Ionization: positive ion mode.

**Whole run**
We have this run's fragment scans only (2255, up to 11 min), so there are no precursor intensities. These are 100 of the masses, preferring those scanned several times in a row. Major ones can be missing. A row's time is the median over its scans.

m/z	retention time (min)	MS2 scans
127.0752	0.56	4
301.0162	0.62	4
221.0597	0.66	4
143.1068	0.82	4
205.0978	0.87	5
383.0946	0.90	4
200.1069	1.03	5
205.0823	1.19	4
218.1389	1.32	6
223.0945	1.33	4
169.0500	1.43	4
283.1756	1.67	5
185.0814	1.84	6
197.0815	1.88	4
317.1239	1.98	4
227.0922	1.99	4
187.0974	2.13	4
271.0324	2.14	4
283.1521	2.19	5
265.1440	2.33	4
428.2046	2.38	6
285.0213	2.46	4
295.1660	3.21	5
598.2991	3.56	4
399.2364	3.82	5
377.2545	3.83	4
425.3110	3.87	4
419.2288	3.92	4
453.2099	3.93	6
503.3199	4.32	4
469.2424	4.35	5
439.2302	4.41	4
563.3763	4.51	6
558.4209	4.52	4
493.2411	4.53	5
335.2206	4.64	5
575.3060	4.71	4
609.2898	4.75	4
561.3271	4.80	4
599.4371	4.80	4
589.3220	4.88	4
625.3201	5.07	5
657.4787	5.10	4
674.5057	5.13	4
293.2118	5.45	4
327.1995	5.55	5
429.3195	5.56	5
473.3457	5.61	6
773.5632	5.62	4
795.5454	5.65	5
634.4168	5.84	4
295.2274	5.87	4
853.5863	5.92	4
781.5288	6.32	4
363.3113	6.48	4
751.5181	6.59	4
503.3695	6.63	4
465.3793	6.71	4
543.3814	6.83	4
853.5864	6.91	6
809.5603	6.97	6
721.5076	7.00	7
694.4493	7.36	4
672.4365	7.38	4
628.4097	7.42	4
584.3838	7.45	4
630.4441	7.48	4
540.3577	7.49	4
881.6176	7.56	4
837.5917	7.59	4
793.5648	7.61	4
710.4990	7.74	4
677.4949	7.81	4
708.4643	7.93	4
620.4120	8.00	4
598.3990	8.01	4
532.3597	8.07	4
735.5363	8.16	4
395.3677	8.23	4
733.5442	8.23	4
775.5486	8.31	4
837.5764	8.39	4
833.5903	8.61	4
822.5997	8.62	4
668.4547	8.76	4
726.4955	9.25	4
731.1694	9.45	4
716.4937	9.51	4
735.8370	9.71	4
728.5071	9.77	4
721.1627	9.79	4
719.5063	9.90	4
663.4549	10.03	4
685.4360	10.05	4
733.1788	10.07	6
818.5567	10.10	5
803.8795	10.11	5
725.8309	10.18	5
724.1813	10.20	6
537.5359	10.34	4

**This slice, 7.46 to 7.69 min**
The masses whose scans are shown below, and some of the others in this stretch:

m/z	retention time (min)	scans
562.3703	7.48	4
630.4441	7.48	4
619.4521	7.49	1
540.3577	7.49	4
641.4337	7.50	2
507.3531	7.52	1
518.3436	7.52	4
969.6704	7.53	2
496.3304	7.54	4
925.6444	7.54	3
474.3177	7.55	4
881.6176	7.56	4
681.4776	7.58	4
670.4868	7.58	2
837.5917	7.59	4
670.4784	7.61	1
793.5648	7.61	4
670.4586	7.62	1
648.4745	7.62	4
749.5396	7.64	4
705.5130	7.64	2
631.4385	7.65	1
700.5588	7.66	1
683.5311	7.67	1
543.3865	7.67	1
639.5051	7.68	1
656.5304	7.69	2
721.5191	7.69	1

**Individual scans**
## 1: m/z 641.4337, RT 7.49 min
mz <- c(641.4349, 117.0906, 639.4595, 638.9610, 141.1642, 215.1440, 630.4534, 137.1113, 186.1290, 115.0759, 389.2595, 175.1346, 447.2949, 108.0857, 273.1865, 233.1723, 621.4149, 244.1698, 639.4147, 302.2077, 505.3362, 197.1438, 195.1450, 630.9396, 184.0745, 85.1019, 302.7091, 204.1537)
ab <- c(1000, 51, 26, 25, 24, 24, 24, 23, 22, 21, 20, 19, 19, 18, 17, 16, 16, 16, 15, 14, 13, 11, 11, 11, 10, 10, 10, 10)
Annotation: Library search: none. No formula scored well. Fragments with one fitting formula: 141.1642 C10H21+, 117.0906 C6H13O2+, 115.0759 C6H11O2+.

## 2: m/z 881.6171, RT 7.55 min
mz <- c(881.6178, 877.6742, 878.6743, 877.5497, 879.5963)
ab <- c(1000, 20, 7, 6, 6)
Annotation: Tentative composition C44H90NaO15+. Another ion of the same compound would help confirm this.

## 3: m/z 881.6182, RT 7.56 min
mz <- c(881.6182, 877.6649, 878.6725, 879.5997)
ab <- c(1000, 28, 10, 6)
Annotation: Tentative composition C44H90NaO15+. Another ion of the same compound would help confirm this.

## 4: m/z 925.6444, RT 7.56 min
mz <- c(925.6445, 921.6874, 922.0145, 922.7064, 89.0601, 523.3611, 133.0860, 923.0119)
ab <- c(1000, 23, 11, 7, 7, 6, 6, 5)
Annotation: Tentative composition C46H94NaO16+. Another ion of the same compound would help confirm this.

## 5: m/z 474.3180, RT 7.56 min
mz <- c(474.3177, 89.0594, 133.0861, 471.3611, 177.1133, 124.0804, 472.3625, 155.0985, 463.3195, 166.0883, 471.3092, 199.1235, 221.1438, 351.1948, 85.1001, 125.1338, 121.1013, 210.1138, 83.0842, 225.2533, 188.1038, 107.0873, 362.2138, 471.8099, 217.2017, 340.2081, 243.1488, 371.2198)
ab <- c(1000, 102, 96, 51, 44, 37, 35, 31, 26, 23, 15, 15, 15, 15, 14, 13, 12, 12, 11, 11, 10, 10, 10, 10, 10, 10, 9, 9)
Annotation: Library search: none. No formula scored well. Fragments with one fitting formula: 133.0861 C6H13O3+, 121.1013 C9H13+, 89.0594 C4H9O2+. Commonly read as 133.0861 (polyethylene glycol unit), 89.0594 (polyethylene glycol unit), though other structures fit.

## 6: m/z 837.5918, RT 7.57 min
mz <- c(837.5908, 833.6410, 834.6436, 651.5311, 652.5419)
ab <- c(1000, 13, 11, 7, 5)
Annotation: Tentative composition C42H86NaO14+. Another ion of the same compound would help confirm this.

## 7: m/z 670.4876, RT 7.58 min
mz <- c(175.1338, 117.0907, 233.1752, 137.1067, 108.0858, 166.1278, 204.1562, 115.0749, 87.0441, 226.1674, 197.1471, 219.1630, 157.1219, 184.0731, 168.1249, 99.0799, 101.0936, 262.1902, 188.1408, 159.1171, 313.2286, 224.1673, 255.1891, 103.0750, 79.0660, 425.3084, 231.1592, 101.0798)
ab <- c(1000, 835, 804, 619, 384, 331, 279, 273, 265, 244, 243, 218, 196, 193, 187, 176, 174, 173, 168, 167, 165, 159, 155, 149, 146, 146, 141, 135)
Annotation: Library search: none. No formula scored well. Fragments with one fitting formula: 159.1171 C12H15+, 157.1219 C9H17O2+, 137.1067 C8H13N2+, 117.0907 C6H13O2+, 103.0750 C5H11O2+, 87.0441 C4H7O2+.

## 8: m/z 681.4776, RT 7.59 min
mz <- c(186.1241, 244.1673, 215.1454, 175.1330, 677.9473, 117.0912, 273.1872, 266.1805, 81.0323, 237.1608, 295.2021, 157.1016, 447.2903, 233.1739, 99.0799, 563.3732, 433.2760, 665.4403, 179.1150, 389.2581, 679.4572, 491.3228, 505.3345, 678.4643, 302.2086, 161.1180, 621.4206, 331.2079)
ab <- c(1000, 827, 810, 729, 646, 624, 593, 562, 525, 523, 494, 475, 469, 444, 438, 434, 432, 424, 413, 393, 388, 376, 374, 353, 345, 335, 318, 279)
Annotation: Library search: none. No formula scored well. Fragments with one fitting formula: 157.1016 C12H13+, 117.0912 C6H13O2+.

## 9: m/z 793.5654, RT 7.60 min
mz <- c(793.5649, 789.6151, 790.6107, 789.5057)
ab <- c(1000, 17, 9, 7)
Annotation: Tentative composition C40H82NaO13+. Another ion of the same compound would help confirm this.

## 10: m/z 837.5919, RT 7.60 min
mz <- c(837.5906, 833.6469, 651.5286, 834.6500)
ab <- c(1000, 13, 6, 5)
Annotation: Tentative composition C42H86NaO14+. Another ion of the same compound would help confirm this.

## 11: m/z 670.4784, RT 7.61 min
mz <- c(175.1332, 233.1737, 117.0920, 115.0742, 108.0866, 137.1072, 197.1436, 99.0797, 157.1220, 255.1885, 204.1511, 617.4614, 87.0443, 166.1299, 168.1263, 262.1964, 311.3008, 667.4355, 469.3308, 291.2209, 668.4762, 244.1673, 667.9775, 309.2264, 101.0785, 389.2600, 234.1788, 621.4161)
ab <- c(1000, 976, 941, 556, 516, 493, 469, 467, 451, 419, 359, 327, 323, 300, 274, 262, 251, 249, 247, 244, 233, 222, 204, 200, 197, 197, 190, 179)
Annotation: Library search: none. No formula scored well. Fragments with one fitting formula: 157.1220 C9H17O2+, 137.1072 C8H13N2+, 87.0443 C4H7O2+.

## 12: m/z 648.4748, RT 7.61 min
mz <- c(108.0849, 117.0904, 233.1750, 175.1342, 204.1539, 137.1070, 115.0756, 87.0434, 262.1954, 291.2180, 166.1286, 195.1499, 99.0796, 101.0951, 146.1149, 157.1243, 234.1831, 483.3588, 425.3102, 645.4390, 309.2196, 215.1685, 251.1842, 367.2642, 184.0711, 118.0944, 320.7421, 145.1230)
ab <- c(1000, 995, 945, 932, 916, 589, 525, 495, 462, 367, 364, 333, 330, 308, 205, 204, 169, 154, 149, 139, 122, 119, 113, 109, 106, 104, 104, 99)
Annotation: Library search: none. No formula scored well. Fragments with one fitting formula: 137.1070 C8H13N2+, 115.0756 C6H11O2+, 87.0434 C4H7O2+.

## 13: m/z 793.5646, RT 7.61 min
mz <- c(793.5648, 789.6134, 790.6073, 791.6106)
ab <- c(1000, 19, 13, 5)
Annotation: Tentative composition C40H82NaO13+. Another ion of the same compound would help confirm this.

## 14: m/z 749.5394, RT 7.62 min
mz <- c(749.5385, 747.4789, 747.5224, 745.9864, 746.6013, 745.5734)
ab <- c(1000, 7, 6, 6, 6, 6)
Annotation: Tentative composition C38H78NaO12+. Another ion of the same compound would help confirm this.

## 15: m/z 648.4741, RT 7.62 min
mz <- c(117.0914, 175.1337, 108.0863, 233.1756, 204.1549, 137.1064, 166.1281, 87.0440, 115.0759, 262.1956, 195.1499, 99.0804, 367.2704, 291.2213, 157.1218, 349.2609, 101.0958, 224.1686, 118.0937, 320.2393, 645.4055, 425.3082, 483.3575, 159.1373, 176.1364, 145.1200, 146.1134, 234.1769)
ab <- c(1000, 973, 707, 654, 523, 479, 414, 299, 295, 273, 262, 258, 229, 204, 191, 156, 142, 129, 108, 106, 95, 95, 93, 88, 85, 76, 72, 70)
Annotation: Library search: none. No formula scored well. Fragments with one fitting formula: 137.1064 C8H13N2+, 117.0914 C6H13O2+, 115.0759 C6H11O2+, 101.0958 C6H13O+, 99.0804 C6H11O+, 87.0440 C4H7O2+.

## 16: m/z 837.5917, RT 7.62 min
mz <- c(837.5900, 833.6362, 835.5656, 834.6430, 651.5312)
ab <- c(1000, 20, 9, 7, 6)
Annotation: Tentative composition C42H86NaO14+. Another ion of the same compound would help confirm this.

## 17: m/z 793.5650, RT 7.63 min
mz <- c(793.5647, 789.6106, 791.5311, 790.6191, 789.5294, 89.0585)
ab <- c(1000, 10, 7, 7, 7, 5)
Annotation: Tentative composition C40H82NaO13+. Another ion of the same compound would help confirm this.

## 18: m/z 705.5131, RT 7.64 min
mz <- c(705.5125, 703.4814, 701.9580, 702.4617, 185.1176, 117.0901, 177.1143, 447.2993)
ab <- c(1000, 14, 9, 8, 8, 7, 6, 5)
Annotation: Tentative composition C36H74NaO11+. Another ion of the same compound would help confirm this.

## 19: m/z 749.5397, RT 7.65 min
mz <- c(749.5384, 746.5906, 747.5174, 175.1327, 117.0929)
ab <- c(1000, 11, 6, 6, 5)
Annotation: Tentative composition C38H78NaO12+. Another ion of the same compound would help confirm this.

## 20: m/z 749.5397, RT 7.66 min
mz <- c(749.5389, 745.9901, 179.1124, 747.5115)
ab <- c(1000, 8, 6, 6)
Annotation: Tentative composition C38H78NaO12+. Another ion of the same compound would help confirm this.

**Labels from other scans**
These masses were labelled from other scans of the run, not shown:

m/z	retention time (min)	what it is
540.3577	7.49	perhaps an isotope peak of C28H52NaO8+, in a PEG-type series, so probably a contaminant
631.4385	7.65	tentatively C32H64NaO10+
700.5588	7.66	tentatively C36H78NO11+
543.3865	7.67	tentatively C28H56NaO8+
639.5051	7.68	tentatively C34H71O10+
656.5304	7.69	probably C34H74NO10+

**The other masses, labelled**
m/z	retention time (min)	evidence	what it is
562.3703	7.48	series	likely a PEG-type polymer or detergent, one of a series with steps of C2H4O
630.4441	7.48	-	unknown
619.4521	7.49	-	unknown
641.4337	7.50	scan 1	unknown
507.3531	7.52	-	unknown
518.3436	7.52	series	likely a PEG-type polymer or detergent, one of a series with steps of C2H4O
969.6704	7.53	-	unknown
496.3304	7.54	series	likely a PEG-type polymer or detergent, one of a series with steps of C2H4O
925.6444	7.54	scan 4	tentatively C46H94NaO16+
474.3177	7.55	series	likely a PEG-type polymer or detergent, one of a series with steps of C2H4O
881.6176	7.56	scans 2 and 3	tentatively C44H90NaO15+
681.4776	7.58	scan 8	unknown
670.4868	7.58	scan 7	unknown
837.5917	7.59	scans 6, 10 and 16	tentatively C42H86NaO14+
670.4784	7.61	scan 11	unknown
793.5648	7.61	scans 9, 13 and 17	tentatively C40H82NaO13+
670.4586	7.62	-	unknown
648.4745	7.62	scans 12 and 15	unknown
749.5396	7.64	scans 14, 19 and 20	tentatively C38H78NaO12+
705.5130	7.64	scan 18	tentatively C36H74NaO11+
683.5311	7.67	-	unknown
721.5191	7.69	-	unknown